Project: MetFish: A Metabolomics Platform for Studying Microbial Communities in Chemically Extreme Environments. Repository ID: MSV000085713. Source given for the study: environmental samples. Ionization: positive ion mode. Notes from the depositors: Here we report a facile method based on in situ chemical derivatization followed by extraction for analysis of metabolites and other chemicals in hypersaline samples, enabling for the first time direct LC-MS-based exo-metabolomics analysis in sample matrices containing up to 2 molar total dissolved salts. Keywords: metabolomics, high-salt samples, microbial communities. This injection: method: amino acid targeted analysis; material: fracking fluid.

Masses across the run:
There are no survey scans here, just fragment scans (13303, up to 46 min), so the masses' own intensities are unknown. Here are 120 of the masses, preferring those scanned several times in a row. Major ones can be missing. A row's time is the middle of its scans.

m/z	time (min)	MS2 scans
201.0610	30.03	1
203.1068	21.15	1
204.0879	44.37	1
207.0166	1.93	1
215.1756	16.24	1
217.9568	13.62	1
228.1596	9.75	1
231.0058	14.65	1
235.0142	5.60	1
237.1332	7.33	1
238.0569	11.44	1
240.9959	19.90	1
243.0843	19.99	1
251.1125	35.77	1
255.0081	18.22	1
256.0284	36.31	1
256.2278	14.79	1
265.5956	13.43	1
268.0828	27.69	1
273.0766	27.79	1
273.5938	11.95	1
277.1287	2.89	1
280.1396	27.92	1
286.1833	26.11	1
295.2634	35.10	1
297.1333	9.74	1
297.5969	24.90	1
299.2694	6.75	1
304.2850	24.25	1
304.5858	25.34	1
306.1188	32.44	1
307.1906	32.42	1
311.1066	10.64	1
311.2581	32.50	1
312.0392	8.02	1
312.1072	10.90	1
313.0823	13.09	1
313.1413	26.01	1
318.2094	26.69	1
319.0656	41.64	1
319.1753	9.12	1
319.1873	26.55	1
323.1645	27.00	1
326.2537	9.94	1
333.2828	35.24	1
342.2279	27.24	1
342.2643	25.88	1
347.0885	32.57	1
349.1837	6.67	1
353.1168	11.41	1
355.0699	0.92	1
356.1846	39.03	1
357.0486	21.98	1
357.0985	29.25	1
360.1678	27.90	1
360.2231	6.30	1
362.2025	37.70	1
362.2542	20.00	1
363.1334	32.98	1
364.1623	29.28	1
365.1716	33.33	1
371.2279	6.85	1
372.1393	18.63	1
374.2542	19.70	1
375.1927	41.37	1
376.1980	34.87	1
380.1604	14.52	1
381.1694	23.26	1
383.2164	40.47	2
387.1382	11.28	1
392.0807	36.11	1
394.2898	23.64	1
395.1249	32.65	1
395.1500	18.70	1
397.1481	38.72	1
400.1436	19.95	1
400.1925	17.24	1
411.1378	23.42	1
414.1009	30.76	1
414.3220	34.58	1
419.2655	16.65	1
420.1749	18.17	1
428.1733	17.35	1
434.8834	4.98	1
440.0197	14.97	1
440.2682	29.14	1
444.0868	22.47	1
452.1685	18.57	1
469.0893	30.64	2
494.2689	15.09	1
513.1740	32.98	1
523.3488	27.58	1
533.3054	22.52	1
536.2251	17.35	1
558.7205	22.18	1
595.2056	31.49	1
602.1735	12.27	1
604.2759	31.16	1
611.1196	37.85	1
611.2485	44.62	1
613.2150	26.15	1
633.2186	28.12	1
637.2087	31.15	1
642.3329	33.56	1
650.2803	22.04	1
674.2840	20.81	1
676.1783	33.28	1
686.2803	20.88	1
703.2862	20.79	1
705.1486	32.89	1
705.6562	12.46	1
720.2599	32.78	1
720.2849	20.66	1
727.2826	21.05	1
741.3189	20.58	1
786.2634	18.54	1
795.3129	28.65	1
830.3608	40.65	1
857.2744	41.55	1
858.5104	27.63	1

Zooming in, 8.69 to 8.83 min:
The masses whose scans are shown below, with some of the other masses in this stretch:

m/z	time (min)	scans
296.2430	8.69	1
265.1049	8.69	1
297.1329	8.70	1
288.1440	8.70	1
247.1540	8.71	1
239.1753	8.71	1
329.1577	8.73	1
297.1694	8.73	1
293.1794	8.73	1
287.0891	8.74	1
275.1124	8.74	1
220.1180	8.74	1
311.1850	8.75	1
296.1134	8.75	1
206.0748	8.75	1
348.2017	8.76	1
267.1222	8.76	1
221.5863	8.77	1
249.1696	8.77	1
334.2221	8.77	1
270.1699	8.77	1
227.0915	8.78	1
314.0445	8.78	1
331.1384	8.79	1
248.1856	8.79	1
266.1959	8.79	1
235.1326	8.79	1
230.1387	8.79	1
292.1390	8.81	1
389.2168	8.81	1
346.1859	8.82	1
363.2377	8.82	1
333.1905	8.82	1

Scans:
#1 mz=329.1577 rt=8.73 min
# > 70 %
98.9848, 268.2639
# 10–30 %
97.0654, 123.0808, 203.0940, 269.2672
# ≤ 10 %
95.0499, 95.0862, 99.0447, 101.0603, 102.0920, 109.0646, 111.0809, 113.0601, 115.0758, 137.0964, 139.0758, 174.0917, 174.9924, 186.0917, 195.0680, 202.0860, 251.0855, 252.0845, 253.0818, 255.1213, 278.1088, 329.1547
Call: Ion formula probably C14H26NaO7+. This ion alone may not settle the call. Much of the strong signal is not assigned to this ion.

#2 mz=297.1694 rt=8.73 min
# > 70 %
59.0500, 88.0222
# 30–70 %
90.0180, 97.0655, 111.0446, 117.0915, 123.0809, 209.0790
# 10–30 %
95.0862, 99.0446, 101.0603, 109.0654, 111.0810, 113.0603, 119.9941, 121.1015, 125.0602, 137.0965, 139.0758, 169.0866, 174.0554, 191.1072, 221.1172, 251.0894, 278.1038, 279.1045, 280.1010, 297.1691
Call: Fragments with one fitting formula: 125.0602 C7H9O2+, 123.0809 C8H11O+, 121.1015 C9H13+, 117.0915 C6H13O2+, 113.0603 C6H9O2+, 111.0810 C7H11O+, 111.0446 C6H7O2+, 109.0654 C7H9O+, 101.0603 C5H9O2+, 99.0446 C5H7O2+, 97.0655 C6H9O+, 95.0862 C7H11+, 59.0500 C3H7O+.

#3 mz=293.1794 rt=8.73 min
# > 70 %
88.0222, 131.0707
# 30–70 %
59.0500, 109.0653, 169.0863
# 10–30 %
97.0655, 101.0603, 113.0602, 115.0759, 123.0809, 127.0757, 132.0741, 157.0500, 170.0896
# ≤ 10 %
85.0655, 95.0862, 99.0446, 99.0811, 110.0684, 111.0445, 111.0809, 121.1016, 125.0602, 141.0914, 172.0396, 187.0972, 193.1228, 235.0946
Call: Fragments with one fitting formula: 121.1016 C9H13+, 115.0759 C6H11O2+, 101.0603 C5H9O2+, 99.0811 C6H11O+, 95.0862 C7H11+, 85.0655 C5H9O+, 59.0500 C3H7O+.

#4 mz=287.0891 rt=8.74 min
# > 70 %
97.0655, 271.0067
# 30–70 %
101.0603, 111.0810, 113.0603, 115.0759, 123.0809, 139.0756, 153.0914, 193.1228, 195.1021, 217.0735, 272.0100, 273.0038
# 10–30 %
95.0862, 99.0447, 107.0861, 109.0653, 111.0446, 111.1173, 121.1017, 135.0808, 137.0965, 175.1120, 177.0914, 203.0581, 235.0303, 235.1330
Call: Fragments with one fitting formula: 123.0809 C8H11O+, 121.1017 C9H13+, 115.0759 C6H11O2+, 113.0603 C6H9O2+, 111.0810 C7H11O+, 111.0446 C6H7O2+, 109.0653 C7H9O+, 107.0861 C8H11+, 101.0603 C5H9O2+, 99.0447 C5H7O2+, 97.0655 C6H9O+, 95.0862 C7H11+.

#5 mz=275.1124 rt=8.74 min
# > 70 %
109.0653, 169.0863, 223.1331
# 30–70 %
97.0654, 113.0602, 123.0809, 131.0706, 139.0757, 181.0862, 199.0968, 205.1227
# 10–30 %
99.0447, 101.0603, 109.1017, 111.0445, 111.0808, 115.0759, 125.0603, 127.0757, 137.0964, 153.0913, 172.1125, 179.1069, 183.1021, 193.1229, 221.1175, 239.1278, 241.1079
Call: Ion formula probably C12H19O7+. This ion alone may not settle the call.
Fragment ions:
97.0654 C6H9O+
99.0447 C5H7O2+
101.0603 C5H9O2+
109.0653 C7H9O+
109.1017 C8H13+
111.0445 C6H7O2+
111.0808 C7H11O+
113.0602 C6H9O2+
115.0759 C6H11O2+
123.0809 C8H11O+
125.0603 C7H9O2+
127.0757 C7H11O2+
131.0706 C6H11O3+
137.0964 C9H13O+
139.0757 C8H11O2+
153.0913 C9H13O2+
169.0863 C9H13O3+
179.1069 C11H15O2+ (CH4O5 lost)
181.0862 C10H13O3+ (C2H6O4 lost)
183.1021 C10H15O3+ (C2H4O4 lost)
199.0968 C10H15O4+ (C2H4O3 lost)

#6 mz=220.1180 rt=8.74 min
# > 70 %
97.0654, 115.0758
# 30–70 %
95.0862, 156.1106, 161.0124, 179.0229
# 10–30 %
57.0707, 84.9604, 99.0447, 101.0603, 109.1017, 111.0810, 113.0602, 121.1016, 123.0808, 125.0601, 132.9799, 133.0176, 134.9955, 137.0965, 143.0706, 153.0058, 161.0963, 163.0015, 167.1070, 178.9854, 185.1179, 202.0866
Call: Composition C9H18NO5+; not identified further.
Possible structures for C9H14O5 [M+NH4]+ (probability):
CC(=O)OC1OC(=O)C(C)(CO)C1C 0.10
CC(=O)OC1CC(C)(C)C2OOOC12 0.04
none of these 0.86
Fragment ions:
57.0707 C4H9+
95.0862 C7H11+
97.0654 C6H9O+
99.0447 C5H7O2+
101.0603 C5H9O2+
109.1017 C8H13+
111.0810 C7H11O+
113.0602 C6H9O2+
115.0758 C6H11O2+
123.0808 C8H11O+
125.0601 C7H9O2+
143.0706 C7H11O3+ (C2H7NO2 lost)

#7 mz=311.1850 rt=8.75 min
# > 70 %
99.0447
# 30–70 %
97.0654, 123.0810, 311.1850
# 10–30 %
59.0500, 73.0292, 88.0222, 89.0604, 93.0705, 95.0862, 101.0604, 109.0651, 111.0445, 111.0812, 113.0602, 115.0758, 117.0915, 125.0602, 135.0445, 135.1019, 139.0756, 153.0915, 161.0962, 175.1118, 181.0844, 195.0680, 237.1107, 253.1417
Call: Ranked ion formulas (unconfirmed): C17H27O5+, score 0.87. Under C17H27O5+: peaks explained: 175.1118 C12H15O+, 161.0962 C11H13O+, 153.0915 C9H13O2+, 139.0756 C8H11O2+, 135.1019 C6H15O3+, 135.0445 C8H7O2+, 125.0602 C7H9O2+, 123.0810 C8H11O+, 117.0915 C6H13O2+, 115.0758 C6H11O2+, 113.0602 C6H9O2+, 111.0812 C7H11O+, 111.0445 C6H7O2+, 109.0651 C7H9O+, 101.0604 C5H9O2+, 99.0447 C5H7O2+, 97.0654 C6H9O+, 95.0862 C7H11+, 93.0705 C7H9+, 73.0292 C3H5O2+, 59.0500 C3H7O+.

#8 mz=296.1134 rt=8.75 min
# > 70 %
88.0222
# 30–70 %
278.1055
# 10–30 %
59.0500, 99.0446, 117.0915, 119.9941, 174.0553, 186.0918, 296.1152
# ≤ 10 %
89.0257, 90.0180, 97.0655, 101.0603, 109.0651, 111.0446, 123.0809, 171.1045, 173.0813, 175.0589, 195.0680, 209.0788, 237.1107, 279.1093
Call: Fragments with one fitting formula: 123.0809 C8H11O+, 117.0915 C6H13O2+, 99.0446 C5H7O2+, 97.0655 C6H9O+, 59.0500 C3H7O+.

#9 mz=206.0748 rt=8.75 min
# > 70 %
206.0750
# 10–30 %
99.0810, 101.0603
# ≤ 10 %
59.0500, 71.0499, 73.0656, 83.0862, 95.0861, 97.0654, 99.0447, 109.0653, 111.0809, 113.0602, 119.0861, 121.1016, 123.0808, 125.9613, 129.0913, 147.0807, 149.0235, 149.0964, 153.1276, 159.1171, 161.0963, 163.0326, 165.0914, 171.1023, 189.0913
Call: Fragments with one fitting formula: 119.0861 C9H11+.

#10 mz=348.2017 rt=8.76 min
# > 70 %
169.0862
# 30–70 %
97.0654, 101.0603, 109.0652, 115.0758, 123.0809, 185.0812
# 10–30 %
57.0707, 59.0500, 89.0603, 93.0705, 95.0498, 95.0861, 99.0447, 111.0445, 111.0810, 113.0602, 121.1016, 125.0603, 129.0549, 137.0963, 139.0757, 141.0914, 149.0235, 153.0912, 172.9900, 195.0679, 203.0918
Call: Likely formula C16H26O7 ([M+NH4]+, ion C16H30NO7+).
Fragment ions:
57.0707 C4H9+
59.0500 C3H7O+
89.0603 C4H9O2+
93.0705 C7H9+
95.0498 C6H7O+
95.0861 C7H11+
97.0654 C6H9O+
99.0447 C5H7O2+
101.0603 C5H9O2+
109.0652 C7H9O+
111.0445 C6H7O2+
111.0810 C7H11O+
113.0602 C6H9O2+
115.0758 C6H11O2+
121.1016 C9H13+
123.0809 C8H11O+
125.0603 C7H9O2+
129.0549 C6H9O3+
137.0963 C9H13O+
139.0757 C8H11O2+
141.0914 C8H13O2+
149.0235 C8H5O3+
153.0912 C9H13O2+
169.0862 C9H13O3+
185.0812 C9H13O4+
203.0918 C9H15O5+

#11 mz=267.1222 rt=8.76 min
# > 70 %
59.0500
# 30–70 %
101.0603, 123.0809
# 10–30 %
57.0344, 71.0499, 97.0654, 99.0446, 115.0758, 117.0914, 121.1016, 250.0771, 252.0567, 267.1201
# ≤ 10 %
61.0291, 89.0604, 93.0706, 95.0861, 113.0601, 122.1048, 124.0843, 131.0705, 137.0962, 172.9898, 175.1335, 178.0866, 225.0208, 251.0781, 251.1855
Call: Ranked ion formulas (unconfirmed): C14H19O5+, score 0.78. Under C14H19O5+: assigned product ions: 137.0962 C9H13O+, 131.0705 C6H11O3+, 123.0809 C8H11O+, 121.1016 C9H13+, 117.0914 C6H13O2+, 115.0758 C6H11O2+, 113.0601 C6H9O2+, 101.0603 C5H9O2+, 99.0446 C5H7O2+, 97.0654 C6H9O+, 95.0861 C7H11+, 93.0706 C7H9+, 89.0604 C4H9O2+, 71.0499 C4H7O+, 61.0291 C2H5O2+, 59.0500 C3H7O+, 57.0344 C3H5O+.

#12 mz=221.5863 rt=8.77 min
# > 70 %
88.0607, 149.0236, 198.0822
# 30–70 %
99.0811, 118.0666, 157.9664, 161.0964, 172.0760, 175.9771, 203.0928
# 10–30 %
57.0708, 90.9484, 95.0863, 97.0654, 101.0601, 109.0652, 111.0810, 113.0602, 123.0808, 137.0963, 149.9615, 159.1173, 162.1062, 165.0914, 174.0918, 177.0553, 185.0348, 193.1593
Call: No confident match or formula.

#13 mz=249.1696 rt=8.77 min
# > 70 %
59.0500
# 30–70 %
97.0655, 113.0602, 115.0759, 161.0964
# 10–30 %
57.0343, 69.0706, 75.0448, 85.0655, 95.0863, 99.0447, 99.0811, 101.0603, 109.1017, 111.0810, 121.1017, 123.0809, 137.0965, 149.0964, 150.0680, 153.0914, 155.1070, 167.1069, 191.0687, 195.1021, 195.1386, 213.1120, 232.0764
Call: Likely formula C12H24O5 ([M+H]+, ion C12H25O5+).
Fragment ions:
57.0343 C3H5O+
59.0500 C3H7O+
69.0706 C5H9+
75.0448 C3H7O2+
85.0655 C5H9O+
95.0863 C7H11+
97.0655 C6H9O+
99.0447 C5H7O2+
99.0811 C6H11O+
101.0603 C5H9O2+
109.1017 C8H13+
111.0810 C7H11O+
113.0602 C6H9O2+
115.0759 C6H11O2+
121.1017 C9H13+
123.0809 C8H11O+
137.0965 C9H13O+
149.0964 C10H13O+
153.0914 C9H13O2+
155.1070 C9H15O2+
161.0964 C11H13O+
167.1069 C10H15O2+
195.1386 C12H19O2+ (3 H2O lost)

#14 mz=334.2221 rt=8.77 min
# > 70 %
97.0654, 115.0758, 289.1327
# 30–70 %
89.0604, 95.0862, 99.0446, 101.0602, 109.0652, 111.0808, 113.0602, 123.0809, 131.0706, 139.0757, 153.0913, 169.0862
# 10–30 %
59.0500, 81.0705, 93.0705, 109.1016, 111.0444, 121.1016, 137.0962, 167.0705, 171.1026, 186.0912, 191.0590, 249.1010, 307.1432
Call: Ion formula probably C16H32NO6+. This spectrum alone may not be enough to confirm it.
Fragment ions:
59.0500 C3H7O+
81.0705 C6H9+
89.0604 C4H9O2+
93.0705 C7H9+
95.0862 C7H11+
97.0654 C6H9O+
99.0446 C5H7O2+
101.0602 C5H9O2+
109.0652 C7H9O+
109.1016 C8H13+
111.0444 C6H7O2+
111.0808 C7H11O+
113.0602 C6H9O2+
115.0758 C6H11O2+
121.1016 C9H13+
123.0809 C8H11O+
131.0706 C6H11O3+
137.0962 C9H13O+
139.0757 C8H11O2+
153.0913 C9H13O2+
167.0705 C9H11O3+
169.0862 C9H13O3+

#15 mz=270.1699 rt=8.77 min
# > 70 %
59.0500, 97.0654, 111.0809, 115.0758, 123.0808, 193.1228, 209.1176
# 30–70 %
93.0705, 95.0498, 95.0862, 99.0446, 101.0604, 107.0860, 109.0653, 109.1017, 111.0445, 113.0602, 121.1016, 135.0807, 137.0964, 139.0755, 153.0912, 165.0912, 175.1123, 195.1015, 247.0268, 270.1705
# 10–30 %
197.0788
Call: Ion formula probably C14H24NO4+.
Fragment ions:
59.0500 C3H7O+
93.0705 C7H9+
95.0498 C6H7O+
95.0862 C7H11+
97.0654 C6H9O+
99.0446 C5H7O2+
101.0604 C5H9O2+
107.0860 C8H11+
109.0653 C7H9O+
109.1017 C8H13+
111.0445 C6H7O2+
111.0809 C7H11O+
113.0602 C6H9O2+
115.0758 C6H11O2+
121.1016 C9H13+
123.0808 C8H11O+
135.0807 C9H11O+
137.0964 C9H13O+
139.0755 C8H11O2+
153.0912 C9H13O2+
165.0912 C10H13O2+
175.1123 C12H15O+
193.1228 C12H17O2+ (C2H7NO2 lost)
209.1176 C12H17O3+ (C2H7NO lost)
270.1705 C14H24NO4+ (precursor)

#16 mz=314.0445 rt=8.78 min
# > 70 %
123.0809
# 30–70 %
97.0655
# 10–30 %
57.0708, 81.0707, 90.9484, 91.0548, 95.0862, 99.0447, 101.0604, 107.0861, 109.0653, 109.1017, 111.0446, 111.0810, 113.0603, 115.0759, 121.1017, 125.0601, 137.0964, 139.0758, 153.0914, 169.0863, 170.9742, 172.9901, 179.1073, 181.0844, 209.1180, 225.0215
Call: Fragments with one fitting formula: 125.0601 C7H9O2+, 123.0809 C8H11O+, 113.0603 C6H9O2+, 111.0810 C7H11O+, 111.0446 C6H7O2+, 109.1017 C8H13+, 109.0653 C7H9O+, 107.0861 C8H11+, 101.0604 C5H9O2+, 99.0447 C5H7O2+, 97.0655 C6H9O+, 95.0862 C7H11+, 91.0548 C7H7+, 81.0707 C6H9+, 57.0708 C4H9+. Possible markers: 91.0548 (benzyl or tropylium).

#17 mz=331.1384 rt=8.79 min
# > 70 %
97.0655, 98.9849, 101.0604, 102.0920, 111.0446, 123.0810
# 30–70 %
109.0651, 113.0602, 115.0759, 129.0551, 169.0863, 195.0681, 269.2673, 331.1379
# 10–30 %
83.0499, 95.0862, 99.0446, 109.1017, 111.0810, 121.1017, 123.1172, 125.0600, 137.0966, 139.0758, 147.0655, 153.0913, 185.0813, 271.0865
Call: Neutral losses: C6H10O4 to 185.0813, C6H10O5 to 169.0863. Fragments with one fitting formula: 137.0966 C9H13O+, 129.0551 C6H9O3+, 123.1172 C9H15+, 123.0810 C8H11O+, 121.1017 C9H13+, 115.0759 C6H11O2+, 113.0602 C6H9O2+, 111.0810 C7H11O+, 111.0446 C6H7O2+, 109.1017 C8H13+, 109.0651 C7H9O+, 102.0920 C5H12NO+, 101.0604 C5H9O2+, 99.0446 C5H7O2+, 97.0655 C6H9O+, 95.0862 C7H11+, 83.0499 C5H7O+.

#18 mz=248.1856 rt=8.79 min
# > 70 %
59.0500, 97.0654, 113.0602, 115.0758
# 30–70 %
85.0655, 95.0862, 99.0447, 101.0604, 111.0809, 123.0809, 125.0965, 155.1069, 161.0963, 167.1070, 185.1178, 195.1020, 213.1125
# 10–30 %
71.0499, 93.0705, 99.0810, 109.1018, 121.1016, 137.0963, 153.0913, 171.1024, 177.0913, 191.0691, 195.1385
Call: Ion formula probably C12H26NO4+.
Fragment ions:
59.0500 C3H7O+
71.0499 C4H7O+
85.0655 C5H9O+
93.0705 C7H9+
95.0862 C7H11+
97.0654 C6H9O+
99.0447 C5H7O2+
99.0810 C6H11O+
101.0604 C5H9O2+
109.1018 C8H13+
111.0809 C7H11O+
113.0602 C6H9O2+
115.0758 C6H11O2+
121.1016 C9H13+
123.0809 C8H11O+
125.0965 C8H13O+
137.0963 C9H13O+
153.0913 C9H13O2+
155.1069 C9H15O2+
167.1070 C10H15O2+
185.1178 C10H17O3+
195.1385 C12H19O2+ (2 H2O + NH3 lost)

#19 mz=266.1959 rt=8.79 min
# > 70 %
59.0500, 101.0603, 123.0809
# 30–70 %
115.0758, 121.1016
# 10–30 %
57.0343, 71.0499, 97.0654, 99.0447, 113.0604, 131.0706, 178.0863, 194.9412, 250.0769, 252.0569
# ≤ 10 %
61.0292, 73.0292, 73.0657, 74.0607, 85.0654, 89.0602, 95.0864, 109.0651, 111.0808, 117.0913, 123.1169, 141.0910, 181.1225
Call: Comes out with scan 13, and together they fit one molecule, C12H24O5, as [M+H]+ there and [M+NH4]+ here. From this scan alone: Ranked ion formulas (unconfirmed): C12H28NO5+, score 0.42. Fragments with one fitting formula: 121.1016 C9H13+, 95.0864 C7H11+, 89.0602 C4H9O2+, 74.0607 C3H8NO+, 73.0657 C4H9O+, 61.0292 C2H5O2+, 59.0500 C3H7O+, 57.0343 C3H5O+.

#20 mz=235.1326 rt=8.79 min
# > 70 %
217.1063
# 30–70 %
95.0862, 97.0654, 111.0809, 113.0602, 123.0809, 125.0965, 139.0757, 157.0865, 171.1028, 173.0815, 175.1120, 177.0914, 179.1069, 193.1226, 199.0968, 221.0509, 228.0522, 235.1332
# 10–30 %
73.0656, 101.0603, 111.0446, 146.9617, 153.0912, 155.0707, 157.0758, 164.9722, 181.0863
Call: Neutral losses: C2H2O to 193.1226, C2H4O2 to 175.1120, C6H6 to 157.0865. Fragments with one fitting formula: 157.0865 C8H13O3+, 125.0965 C8H13O+, 123.0809 C8H11O+, 113.0602 C6H9O2+, 111.0809 C7H11O+, 111.0446 C6H7O2+, 101.0603 C5H9O2+, 97.0654 C6H9O+, 95.0862 C7H11+, 73.0656 C4H9O+.

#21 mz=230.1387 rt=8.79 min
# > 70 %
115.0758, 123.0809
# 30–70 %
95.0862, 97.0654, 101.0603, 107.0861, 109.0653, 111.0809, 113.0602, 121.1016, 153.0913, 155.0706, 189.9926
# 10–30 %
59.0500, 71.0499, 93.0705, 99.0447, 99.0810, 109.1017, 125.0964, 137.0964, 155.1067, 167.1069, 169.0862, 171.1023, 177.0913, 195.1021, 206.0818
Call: Ion formula probably C11H20NO4+.
Fragment ions:
59.0500 C3H7O+
71.0499 C4H7O+
93.0705 C7H9+
95.0862 C7H11+
97.0654 C6H9O+
99.0447 C5H7O2+
99.0810 C6H11O+
101.0603 C5H9O2+
107.0861 C8H11+
109.0653 C7H9O+
109.1017 C8H13+
111.0809 C7H11O+
113.0602 C6H9O2+
115.0758 C6H11O2+
121.1016 C9H13+
123.0809 C8H11O+
125.0964 C8H13O+
137.0964 C9H13O+ (C2H7NO3 lost)
153.0913 C9H13O2+ (C2H7NO2 lost)
155.0706 C8H11O3+ (C3H9NO lost)
155.1067 C9H15O2+ (C2H5NO2 lost)
167.1069 C10H15O2+ (CH5NO2 lost)
169.0862 C9H13O3+ (C2H7NO lost)
177.0913 C11H13O2+ (2 H2O + NH3 lost)
195.1021 C11H15O3+ (H2O + NH3 lost)

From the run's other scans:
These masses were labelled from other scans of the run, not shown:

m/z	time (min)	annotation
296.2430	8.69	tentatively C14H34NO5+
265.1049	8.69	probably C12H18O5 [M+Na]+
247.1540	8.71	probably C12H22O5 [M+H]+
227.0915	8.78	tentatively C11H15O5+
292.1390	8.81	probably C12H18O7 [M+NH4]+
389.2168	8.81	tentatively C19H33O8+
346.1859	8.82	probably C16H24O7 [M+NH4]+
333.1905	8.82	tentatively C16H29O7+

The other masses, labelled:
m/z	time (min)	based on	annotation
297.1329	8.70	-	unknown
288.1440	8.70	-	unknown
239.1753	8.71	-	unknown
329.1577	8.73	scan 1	tentatively C14H26NaO7+ (the spectrum may be mixed)
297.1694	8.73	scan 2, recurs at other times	unknown (perhaps background, or a peak's tail)
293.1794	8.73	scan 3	unknown
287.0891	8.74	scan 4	unknown
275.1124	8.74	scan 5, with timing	probably [M+H]+ of the molecule that gives 292.1390 (C12H18O7)
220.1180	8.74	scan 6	C9H18NO5+
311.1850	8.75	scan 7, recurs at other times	unknown (perhaps background, or a peak's tail)
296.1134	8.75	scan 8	unknown
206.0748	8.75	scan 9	unknown
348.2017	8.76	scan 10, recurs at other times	probably C16H26O7 [M+NH4]+ (perhaps background, or a peak's tail)
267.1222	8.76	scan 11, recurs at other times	unknown (perhaps background, or a peak's tail)
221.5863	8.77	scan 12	unknown
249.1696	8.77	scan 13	probably C12H24O5 [M+H]+
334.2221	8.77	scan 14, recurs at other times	tentatively C16H32NO6+ (perhaps background, or a peak's tail)
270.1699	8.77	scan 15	tentatively C14H24NO4+
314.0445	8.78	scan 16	unknown
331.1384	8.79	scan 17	unknown
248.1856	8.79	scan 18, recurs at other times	tentatively C12H26NO4+ (perhaps background, or a peak's tail)
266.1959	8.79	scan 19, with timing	probably [M+NH4]+ of the molecule that gives 249.1696 (C12H24O5)
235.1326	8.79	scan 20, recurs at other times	unknown (perhaps background, or a peak's tail)
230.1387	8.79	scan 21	tentatively C11H20NO4+
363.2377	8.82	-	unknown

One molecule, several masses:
- At 8.77 min, 2 masses probably come from one molecule, C12H24O5: 249.1696 [M+H]+ and 266.1959 [M+NH4]+.
- At 8.81 min, 2 masses probably come from one molecule, C12H18O7: 292.1390 [M+NH4]+ and 275.1124 [M+H]+.